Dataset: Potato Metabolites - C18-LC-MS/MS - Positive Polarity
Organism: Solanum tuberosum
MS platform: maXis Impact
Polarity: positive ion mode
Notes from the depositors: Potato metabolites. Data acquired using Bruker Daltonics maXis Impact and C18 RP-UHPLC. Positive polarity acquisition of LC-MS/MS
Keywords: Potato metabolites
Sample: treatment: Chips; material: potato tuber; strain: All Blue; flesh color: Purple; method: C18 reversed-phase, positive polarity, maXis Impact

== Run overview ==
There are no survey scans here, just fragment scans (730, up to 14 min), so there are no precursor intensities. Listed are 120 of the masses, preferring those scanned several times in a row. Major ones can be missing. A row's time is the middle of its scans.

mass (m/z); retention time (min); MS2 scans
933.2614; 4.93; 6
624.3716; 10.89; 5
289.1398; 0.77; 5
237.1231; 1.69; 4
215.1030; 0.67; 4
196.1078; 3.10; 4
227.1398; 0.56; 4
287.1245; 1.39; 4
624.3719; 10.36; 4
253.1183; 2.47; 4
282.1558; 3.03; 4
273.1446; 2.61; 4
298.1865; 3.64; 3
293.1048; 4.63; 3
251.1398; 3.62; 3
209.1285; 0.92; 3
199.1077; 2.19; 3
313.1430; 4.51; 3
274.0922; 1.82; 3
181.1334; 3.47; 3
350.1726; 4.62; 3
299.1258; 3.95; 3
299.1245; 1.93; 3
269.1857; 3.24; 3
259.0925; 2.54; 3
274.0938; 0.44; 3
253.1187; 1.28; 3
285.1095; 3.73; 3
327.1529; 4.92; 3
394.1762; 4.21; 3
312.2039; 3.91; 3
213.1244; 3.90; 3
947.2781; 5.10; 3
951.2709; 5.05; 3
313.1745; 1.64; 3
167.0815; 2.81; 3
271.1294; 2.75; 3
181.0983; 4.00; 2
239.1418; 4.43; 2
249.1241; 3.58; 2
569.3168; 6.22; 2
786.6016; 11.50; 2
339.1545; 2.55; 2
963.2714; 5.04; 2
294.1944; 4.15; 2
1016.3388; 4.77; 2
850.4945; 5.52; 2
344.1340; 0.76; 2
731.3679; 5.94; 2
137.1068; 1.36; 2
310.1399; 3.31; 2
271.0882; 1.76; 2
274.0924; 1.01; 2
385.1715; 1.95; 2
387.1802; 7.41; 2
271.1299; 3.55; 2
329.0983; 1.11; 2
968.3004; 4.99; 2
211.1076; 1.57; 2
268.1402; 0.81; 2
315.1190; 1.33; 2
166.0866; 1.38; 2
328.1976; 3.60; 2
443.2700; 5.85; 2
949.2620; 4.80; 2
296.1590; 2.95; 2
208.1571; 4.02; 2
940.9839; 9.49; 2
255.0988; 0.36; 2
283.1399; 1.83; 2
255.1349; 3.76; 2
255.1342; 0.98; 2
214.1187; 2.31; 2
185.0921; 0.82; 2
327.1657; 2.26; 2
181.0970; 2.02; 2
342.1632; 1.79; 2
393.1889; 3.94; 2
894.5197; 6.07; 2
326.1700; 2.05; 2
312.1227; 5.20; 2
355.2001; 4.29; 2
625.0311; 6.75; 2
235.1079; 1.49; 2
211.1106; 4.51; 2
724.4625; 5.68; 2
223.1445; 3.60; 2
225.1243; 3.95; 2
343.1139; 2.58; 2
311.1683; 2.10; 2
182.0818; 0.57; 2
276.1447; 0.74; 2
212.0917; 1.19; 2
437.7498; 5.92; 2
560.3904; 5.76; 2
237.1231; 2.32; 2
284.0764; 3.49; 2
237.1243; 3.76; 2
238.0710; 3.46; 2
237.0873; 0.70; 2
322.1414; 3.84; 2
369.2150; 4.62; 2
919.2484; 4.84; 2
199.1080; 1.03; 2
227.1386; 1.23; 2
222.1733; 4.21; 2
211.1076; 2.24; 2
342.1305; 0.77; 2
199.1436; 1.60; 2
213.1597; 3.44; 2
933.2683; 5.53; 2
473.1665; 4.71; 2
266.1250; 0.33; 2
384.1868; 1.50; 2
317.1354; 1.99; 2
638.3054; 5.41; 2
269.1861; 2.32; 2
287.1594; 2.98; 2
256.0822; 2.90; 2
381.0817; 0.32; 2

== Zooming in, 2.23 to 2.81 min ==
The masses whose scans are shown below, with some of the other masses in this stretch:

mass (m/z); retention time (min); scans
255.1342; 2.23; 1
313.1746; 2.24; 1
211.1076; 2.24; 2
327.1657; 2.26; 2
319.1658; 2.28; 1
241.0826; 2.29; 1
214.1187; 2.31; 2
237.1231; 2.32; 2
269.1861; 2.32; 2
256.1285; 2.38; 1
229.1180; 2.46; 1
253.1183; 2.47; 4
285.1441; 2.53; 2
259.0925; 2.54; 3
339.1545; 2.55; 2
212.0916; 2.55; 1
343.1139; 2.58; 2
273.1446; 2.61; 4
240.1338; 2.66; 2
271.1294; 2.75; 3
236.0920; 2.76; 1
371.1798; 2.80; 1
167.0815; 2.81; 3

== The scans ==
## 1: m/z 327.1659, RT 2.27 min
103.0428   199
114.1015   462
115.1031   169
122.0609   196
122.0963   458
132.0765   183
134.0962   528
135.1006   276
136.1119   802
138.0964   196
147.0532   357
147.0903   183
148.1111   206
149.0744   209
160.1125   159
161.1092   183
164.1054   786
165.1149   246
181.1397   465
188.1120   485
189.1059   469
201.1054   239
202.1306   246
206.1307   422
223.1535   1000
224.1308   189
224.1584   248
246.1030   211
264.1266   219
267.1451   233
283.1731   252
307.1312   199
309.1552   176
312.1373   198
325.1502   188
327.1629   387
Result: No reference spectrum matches. Candidate ion formulas, none certain: C14H23N4O5+ 0.13. Mass differences fit H2O to 309.1552, C2H4O2 to 267.1451, C6H10O5 to 165.1149. Low-mass fragments fit 160.1125 C11H14N+, 136.1119 C9H14N+, 135.1006 C6H15O3+, 134.0962 C9H12N+, 122.0963 C8H12N+, 122.0609 C7H8NO+, 114.1015 C5H12N3+.

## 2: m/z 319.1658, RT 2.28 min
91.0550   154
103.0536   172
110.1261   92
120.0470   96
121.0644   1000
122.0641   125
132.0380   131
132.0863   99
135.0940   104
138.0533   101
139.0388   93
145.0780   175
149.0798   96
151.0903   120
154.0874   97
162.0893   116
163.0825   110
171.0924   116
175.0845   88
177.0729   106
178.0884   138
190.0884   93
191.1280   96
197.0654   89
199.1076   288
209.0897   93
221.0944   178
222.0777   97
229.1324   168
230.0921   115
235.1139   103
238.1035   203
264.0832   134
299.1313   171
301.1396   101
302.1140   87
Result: Tentative composition C17H23N2O4+.
Annotated peaks:
230.0921 C14H14O3+•
229.1324 C14H17N2O+ (loss of C3H6O3)
221.0944 C16H13O+
199.1076 C9H15N2O3+
191.1280 C9H19O4+
171.0924 C11H11N2+
154.0874 C8H12NO2+
149.0798 C6H13O4+
139.0388 C7H7O3+
121.0644 C8H9O+
103.0536 C8H7+
91.0550 C7H7+

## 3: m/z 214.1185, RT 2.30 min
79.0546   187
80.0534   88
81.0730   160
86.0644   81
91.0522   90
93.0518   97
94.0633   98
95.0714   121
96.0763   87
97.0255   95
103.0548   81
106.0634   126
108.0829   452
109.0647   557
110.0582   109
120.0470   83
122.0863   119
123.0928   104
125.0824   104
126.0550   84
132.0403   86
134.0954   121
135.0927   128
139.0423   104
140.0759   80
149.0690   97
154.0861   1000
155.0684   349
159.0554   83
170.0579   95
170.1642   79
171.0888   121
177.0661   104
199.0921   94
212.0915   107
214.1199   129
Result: Tentative composition C9H16N3O3+. This ion alone may not settle the call.
Annotated peaks:
214.1199 precursor
155.0684 C6H9N3O2+•
154.0861 C8H12NO2+ (loss of CH4N2O)
135.0927 C8H11N2+ (loss of CH5NO3)
132.0403 C3H6N3O3+ (loss of C6H10)
126.0550 C6H8NO2+ (loss of C3H8N2O)
123.0928 C7H11N2+ (loss of C2H5NO3)
109.0647 C7H9O+
103.0548 C8H7+
79.0546 C6H7+

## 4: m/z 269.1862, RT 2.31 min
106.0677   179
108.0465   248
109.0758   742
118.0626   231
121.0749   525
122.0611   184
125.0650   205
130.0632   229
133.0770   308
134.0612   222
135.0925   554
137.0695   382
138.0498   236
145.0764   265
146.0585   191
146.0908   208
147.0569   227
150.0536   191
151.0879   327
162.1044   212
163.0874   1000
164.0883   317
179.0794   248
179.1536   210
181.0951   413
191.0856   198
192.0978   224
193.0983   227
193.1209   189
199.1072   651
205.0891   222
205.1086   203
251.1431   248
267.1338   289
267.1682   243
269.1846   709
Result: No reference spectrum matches. Candidate ion formulas, none certain: C14H25N2O3+ 0.21. Low-mass fragments fit 122.0611 C7H8NO+, 109.0758 C6H9N2+.

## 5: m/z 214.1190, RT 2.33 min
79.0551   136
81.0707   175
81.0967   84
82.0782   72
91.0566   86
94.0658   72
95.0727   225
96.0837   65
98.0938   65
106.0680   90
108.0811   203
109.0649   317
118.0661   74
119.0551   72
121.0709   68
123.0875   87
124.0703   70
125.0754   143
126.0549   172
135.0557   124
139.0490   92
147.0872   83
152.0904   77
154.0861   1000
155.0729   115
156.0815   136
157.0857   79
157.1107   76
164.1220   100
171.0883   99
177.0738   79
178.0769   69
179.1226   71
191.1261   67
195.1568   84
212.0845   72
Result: Tentative composition C9H16N3O3+.
Annotated peaks:
157.0857 C8H13O3+ (loss of CH3N3)
154.0861 C8H12NO2+ (loss of CH4N2O)
139.0490 C6H7N2O2+ (loss of C3H9NO)
135.0557 C7H7N2O+
126.0549 C6H8NO2+ (loss of C3H8N2O)
118.0661 C8H8N+
109.0649 C7H9O+
108.0811 C7H10N+
94.0658 C6H8N+
81.0707 C6H9+
79.0551 C6H7+

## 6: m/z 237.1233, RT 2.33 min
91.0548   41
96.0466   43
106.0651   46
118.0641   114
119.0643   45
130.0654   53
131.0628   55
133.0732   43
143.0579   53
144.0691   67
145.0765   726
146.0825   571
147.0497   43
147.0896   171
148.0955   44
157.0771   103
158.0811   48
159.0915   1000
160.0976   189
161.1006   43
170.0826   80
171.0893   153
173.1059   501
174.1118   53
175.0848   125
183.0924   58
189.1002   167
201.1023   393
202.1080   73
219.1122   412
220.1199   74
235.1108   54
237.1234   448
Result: C12H17N2O3+; most likely C12H16N2O3 as [M+H]+. No structure assigned.
Annotated peaks:
237.1234 precursor
219.1122 C12H15N2O2+ (loss of H2O)
201.1023 C12H13N2O+ (loss of 2 H2O)
183.0924 C12H11N2+ (loss of 3 H2O)
173.1059 C11H13N2+ (loss of CH2O2 + H2O)
159.0915 C10H11N2+ (loss of C2H6O3)
157.0771 C10H9N2+
145.0765 C9H9N2+ (loss of C3H8O3)
130.0654 C9H8N+
118.0641 C8H8N+
106.0651 C7H8N+
91.0548 C7H7+

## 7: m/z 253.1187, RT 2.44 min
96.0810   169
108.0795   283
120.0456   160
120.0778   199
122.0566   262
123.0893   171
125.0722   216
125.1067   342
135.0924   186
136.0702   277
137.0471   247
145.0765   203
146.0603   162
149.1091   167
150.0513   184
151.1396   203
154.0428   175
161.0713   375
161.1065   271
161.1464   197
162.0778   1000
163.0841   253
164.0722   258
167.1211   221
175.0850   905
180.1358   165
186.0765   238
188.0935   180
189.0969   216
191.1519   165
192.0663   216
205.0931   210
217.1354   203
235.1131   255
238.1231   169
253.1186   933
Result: Tentative composition C12H17N2O4+.
Annotated peaks:
253.1186 precursor
192.0663 C10H10NO3+ (loss of C2H7NO)
188.0935 C11H12N2O+•
186.0765 C8H12NO4+ (loss of C4H5N)
162.0778 C9H10N2O+•
161.1065 C10H13N2+ (loss of C2H4O4)
161.0713 C9H9N2O+ (loss of C3H8O3)
146.0603 C9H8NO+
145.0765 C9H9N2+
137.0471 C7H7NO2+•
135.0924 C8H11N2+
125.1067 C7H13N2+
108.0795 C7H10N+
96.0810 C6H10N+

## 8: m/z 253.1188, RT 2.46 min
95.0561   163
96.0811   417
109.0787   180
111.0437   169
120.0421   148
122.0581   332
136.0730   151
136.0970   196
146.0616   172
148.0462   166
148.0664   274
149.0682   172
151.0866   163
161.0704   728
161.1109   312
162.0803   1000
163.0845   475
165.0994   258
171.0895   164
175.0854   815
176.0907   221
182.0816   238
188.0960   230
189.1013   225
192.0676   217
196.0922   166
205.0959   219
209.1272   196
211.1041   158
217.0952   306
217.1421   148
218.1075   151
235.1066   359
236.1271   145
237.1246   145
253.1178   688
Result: C12H17N2O4+; most likely C12H16N2O4 as [M+H]+. No structure assigned.

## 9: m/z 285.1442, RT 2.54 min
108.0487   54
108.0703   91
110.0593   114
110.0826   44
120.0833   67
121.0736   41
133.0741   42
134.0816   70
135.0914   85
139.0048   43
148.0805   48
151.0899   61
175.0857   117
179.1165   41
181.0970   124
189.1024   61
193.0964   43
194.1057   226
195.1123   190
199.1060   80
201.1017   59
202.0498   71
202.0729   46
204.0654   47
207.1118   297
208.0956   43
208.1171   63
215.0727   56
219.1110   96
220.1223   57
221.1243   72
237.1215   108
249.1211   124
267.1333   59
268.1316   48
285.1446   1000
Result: C13H21N2O5+; most likely C13H20N2O5 as [M+H]+. No structure assigned.
Annotated peaks:
285.1446 precursor
267.1333 C13H19N2O4+ (loss of H2O)
237.1215 C12H17N2O3+ (loss of CH4O2)
219.1110 C12H15N2O2+
208.0956 C11H14NO3+ (loss of C2H7NO2)
207.1118 C11H15N2O2+ (loss of C2H6O3)
204.0654 C11H10NO3+
202.0729 C11H10N2O2+•
201.1017 C12H13N2O+
195.1123 C10H15N2O2+ (loss of C3H6O3)
194.1057 C10H14N2O2+•
193.0964 C10H13N2O2+ (loss of C3H8O3)
189.1024 C11H13N2O+
181.0970 C9H13N2O2+
179.1165 C10H15N2O+
175.0857 C10H11N2O+
135.0914 C8H11N2+
134.0816 C5H12NO3+
110.0593 C6H8NO+

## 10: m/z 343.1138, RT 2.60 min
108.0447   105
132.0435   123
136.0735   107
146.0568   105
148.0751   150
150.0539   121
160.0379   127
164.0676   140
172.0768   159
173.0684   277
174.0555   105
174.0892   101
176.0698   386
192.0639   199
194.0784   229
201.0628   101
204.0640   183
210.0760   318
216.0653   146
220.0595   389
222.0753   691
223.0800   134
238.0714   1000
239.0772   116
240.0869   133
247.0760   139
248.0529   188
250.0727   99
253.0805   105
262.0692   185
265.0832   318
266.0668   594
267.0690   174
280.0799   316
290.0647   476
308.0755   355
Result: Ion formula C14H19N2O8+; adduct and structure open.
Annotated peaks:
308.0755 C14H14NO7+ (loss of H2O + NH3)
290.0647 C14H12NO6+ (loss of 2 H2O + NH3)
280.0799 C13H14NO6+ (loss of CH5NO2)
266.0668 C12H12NO6+ (loss of C2H7NO2)
265.0832 C12H13N2O5+ (loss of C2H6O3)
262.0692 C13H12NO5+
253.0805 C11H13N2O5+ (loss of C3H6O3)
250.0727 C12H12NO5+ (loss of C2H7NO3)
248.0529 C9H12O8+•
240.0869 C11H14NO5+
238.0714 C11H12NO5+
222.0753 C11H12NO4+
220.0595 C11H10NO4+
216.0653 C12H10NO3+
210.0760 C10H12NO4+
204.0640 C11H10NO3+
201.0628 C8H11NO5+•
192.0639 C10H10NO3+
176.0698 C10H10NO2+
174.0555 C10H8NO2+
172.0768 C11H10NO+
150.0539 C8H8NO2+
148.0751 C9H10NO+
132.0435 C8H6NO+
108.0447 C6H6NO+

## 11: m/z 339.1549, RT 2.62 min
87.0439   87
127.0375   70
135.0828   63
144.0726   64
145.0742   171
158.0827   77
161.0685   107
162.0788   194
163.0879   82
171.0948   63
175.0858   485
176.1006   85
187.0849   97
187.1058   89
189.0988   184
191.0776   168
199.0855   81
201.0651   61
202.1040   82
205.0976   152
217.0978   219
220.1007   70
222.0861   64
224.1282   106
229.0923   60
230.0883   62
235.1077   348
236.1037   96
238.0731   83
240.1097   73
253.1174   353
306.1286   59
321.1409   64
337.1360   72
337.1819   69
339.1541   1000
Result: C16H23N2O6+; most likely C16H22N2O6 as [M+H]+. No structure assigned.
Annotated peaks:
339.1541 precursor
253.1174 C12H17N2O4+ (loss of C4H6O2)
240.1097 C11H16N2O4+•
238.0731 C14H10N2O2+•
236.1037 C13H16O4+•
235.1077 C12H15N2O3+
230.0883 C9H14N2O5+•
224.1282 C12H18NO3+
220.1007 C15H12N2+•
217.0978 C12H13N2O2+
205.0976 C11H13N2O2+
175.0858 C10H11N2O+
162.0788 C9H10N2O+•
158.0827 C10H10N2+•
87.0439 C4H7O2+

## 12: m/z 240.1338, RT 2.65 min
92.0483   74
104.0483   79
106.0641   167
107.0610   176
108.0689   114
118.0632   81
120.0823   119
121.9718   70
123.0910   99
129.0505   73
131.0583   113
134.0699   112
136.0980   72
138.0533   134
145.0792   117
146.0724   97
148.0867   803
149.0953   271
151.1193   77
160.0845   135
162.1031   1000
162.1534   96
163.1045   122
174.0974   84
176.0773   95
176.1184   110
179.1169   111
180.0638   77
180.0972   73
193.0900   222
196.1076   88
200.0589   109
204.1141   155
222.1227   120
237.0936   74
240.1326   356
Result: Tentative composition C11H18N3O3+.
Annotated peaks:
240.1326 precursor
222.1227 C11H16N3O2+ (loss of H2O)
204.1141 C11H14N3O+ (loss of 2 H2O)
196.1076 C9H14N3O2+ (loss of C2H4O)
179.1169 C10H15N2O+ (loss of CH3NO2)
176.1184 C10H14N3+ (loss of CH2O2 + H2O)
162.1031 C9H12N3+ (loss of C2H6O3)
149.0953 C10H13O+ (loss of CH5N3O2)
148.0867 C8H10N3+ (loss of C3H8O3)
123.0910 C7H11N2+
108.0689 C6H8N2+•
107.0610 C6H7N2+
106.0641 C7H8N+
104.0483 C7H6N+
92.0483 C6H6N+

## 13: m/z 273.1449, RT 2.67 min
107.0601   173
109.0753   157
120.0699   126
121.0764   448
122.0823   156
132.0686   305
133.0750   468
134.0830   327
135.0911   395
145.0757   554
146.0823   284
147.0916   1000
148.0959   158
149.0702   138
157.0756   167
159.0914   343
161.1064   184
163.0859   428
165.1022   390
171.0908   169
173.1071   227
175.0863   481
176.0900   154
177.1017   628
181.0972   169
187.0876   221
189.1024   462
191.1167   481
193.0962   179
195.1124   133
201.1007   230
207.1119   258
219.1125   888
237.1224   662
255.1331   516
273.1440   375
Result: C12H21N2O5+; most likely C12H20N2O5 as [M+H]+. No structure assigned. Likely class: Diazines.
Ranked candidates for C12H20N2O5 [M+H]+:
4-[5-(3,4-dihydroxybutyl)pyrazin-2-yl]butane-1,2,3-triol, OCC(O)CCc1cnc(CC(O)C(O)CO)cn1 18%
other 82%
Annotated peaks:
273.1440 precursor
255.1331 C12H19N2O4+ (loss of H2O)
237.1224 C12H17N2O3+ (loss of 2 H2O)
219.1125 C12H15N2O2+ (loss of 3 H2O)
207.1119 C11H15N2O2+
201.1007 C12H13N2O+
195.1124 C10H15N2O2+ (loss of C2H6O3)
193.0962 C10H13N2O2+
191.1167 C11H15N2O+
189.1024 C11H13N2O+
187.0876 C11H11N2O+
181.0972 C9H13N2O2+ (loss of C3H8O3)
177.1017 C10H13N2O+
175.0863 C10H11N2O+
173.1071 C11H13N2+
171.0908 C11H11N2+
165.1022 C9H13N2O+
163.0859 C9H11N2O+
161.1064 C10H13N2+
159.0914 C10H11N2+
157.0756 C10H9N2+
149.0702 C8H9N2O+
147.0916 C9H11N2+
146.0823 C6H12NO3+
145.0757 C9H9N2+
135.0911 C8H11N2+
134.0830 C8H10N2+•
133.0750 C8H9N2+
132.0686 C8H8N2+•
121.0764 C7H9N2+
109.0753 C6H9N2+
107.0601 C6H7N2+

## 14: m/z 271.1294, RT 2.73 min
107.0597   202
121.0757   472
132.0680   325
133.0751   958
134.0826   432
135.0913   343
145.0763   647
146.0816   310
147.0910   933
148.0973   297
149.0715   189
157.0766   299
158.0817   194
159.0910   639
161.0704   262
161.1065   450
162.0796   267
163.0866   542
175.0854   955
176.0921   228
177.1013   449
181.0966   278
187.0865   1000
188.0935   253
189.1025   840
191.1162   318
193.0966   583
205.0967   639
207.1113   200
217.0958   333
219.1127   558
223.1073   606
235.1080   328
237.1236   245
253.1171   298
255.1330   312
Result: C12H19N2O5+; most likely C12H18N2O5 as [M+H]+. No structure assigned.
Ranked candidates:
OCC(O)C=Cc1cnc(CC(O)C(O)CO)cn1 as [M+H]+ 43%
4-[6-(2,3,4-trihydroxybutyl)pyrazin-2-yl]butane-1,2,3-triol, OCC(O)C(O)Cc1cncc(CC(O)C(O)CO)n1 as [M+H-H2O]+ 6%
other 51%
Annotated peaks:
253.1171 C12H17N2O4+ (loss of H2O)
235.1080 C12H15N2O3+ (loss of 2 H2O)
223.1073 C11H15N2O3+ (loss of CH4O2)
217.0958 C12H13N2O2+ (loss of 3 H2O)
207.1113 C11H15N2O2+ (loss of CH2O2 + H2O)
205.0967 C11H13N2O2+
193.0966 C10H13N2O2+ (loss of C2H6O3)
189.1025 C11H13N2O+
188.0935 C11H12N2O+•
187.0865 C11H11N2O+
181.0966 C9H13N2O2+ (loss of C3H6O3)
177.1013 C10H13N2O+ (loss of C2H6O4)
176.0921 C7H14NO4+ (loss of C5H5NO)
175.0854 C10H11N2O+
163.0866 C9H11N2O+
162.0796 C9H10N2O+•
161.1065 C10H13N2+
161.0704 C9H9N2O+
159.0910 C10H11N2+
158.0817 C7H12NO3+
157.0766 C10H9N2+
149.0715 C8H9N2O+
147.0910 C9H11N2+
145.0763 C9H9N2+
135.0913 C8H11N2+
134.0826 C8H10N2+•
133.0751 C8H9N2+
132.0680 C8H8N2+•
121.0757 C7H9N2+
107.0597 C6H7N2+

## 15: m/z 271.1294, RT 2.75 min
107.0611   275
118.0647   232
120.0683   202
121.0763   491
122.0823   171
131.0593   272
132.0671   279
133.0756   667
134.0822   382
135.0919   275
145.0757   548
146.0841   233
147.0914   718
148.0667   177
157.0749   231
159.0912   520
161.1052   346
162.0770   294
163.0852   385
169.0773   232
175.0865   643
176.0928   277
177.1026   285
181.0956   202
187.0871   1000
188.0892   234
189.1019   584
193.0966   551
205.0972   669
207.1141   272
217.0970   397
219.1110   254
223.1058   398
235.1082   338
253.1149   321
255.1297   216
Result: C12H19N2O5+; most likely C12H18N2O5 as [M+H]+. No structure assigned.
Ranked candidates:
OCC(O)C=Cc1cnc(CC(O)C(O)CO)cn1 as [M+H]+ 43%
4-[6-(2,3,4-trihydroxybutyl)pyrazin-2-yl]butane-1,2,3-triol, OCC(O)C(O)Cc1cncc(CC(O)C(O)CO)n1 as [M+H-H2O]+ 6%
other 51%
Annotated peaks:
235.1082 C12H15N2O3+ (loss of 2 H2O)
223.1058 C11H15N2O3+ (loss of CH4O2)
217.0970 C12H13N2O2+ (loss of 3 H2O)
207.1141 C11H15N2O2+ (loss of CH2O2 + H2O)
205.0972 C11H13N2O2+
193.0966 C10H13N2O2+ (loss of C2H6O3)
189.1019 C11H13N2O+
187.0871 C11H11N2O+
177.1026 C10H13N2O+ (loss of C2H6O4)
175.0865 C10H11N2O+
162.0770 C6H12NO4+
159.0912 C10H11N2+
157.0749 C10H9N2+
147.0914 C9H11N2+
146.0841 C9H10N2+•
145.0757 C9H9N2+
135.0919 C8H11N2+
134.0822 C5H12NO3+
133.0756 C8H9N2+
132.0671 C8H8N2+•
131.0593 C8H7N2+
121.0763 C7H9N2+
120.0683 C7H8N2+•
118.0647 C8H8N+
107.0611 C6H7N2+

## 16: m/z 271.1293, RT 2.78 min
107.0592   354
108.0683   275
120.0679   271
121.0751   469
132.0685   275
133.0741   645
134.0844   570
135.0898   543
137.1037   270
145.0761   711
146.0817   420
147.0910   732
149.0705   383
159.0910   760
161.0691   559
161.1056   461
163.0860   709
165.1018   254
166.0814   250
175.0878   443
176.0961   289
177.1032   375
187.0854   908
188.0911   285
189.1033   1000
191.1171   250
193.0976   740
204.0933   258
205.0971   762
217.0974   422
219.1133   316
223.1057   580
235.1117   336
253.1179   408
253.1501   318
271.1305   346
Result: C12H19N2O5+; most likely C12H18N2O5 as [M+H]+. No structure assigned.
Ranked candidates:
OCC(O)C=Cc1cnc(CC(O)C(O)CO)cn1 as [M+H]+ 43%
4-[6-(2,3,4-trihydroxybutyl)pyrazin-2-yl]butane-1,2,3-triol, OCC(O)C(O)Cc1cncc(CC(O)C(O)CO)n1 as [M+H-H2O]+ 6%
other 51%
Annotated peaks:
271.1305 precursor
253.1179 C12H17N2O4+ (loss of H2O)
217.0974 C12H13N2O2+ (loss of 3 H2O)
205.0971 C11H13N2O2+
193.0976 C10H13N2O2+ (loss of C2H6O3)
191.1171 C11H15N2O+ (loss of CH4O4)
189.1033 C11H13N2O+
187.0854 C11H11N2O+
177.1032 C10H13N2O+ (loss of C2H6O4)
175.0878 C10H11N2O+
165.1018 C9H13N2O+
163.0860 C9H11N2O+
159.0910 C10H11N2+
149.0705 C8H9N2O+
147.0910 C9H11N2+
146.0817 C6H12NO3+
145.0761 C9H9N2+
134.0844 C8H10N2+•
132.0685 C8H8N2+•
121.0751 C7H9N2+
120.0679 C7H8N2+•
108.0683 C6H8N2+•
107.0592 C6H7N2+

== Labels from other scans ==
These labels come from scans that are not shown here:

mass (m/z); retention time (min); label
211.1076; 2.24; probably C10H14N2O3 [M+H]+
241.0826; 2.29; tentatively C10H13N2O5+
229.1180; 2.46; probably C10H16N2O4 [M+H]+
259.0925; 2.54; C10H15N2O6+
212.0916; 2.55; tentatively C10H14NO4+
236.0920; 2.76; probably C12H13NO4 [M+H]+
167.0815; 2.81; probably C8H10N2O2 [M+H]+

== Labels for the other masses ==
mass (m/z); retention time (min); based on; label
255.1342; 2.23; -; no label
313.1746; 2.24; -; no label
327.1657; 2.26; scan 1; no label
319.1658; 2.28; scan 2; tentatively C17H23N2O4+
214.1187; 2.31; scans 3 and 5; tentatively C9H16N3O3+
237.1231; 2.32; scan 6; probably C12H16N2O3 [M+H]+
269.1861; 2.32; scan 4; no label
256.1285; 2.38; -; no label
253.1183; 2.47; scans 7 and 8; probably C12H16N2O4 [M+H]+
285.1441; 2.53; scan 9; probably C13H20N2O5 [M+H]+
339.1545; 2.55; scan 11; probably C16H22N2O6 [M+H]+
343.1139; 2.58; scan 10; C14H19N2O8+
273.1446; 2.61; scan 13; probably C12H20N2O5 [M+H]+
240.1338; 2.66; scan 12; tentatively C11H18N3O3+
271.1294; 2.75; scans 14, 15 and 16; probably C12H18N2O5 [M+H]+
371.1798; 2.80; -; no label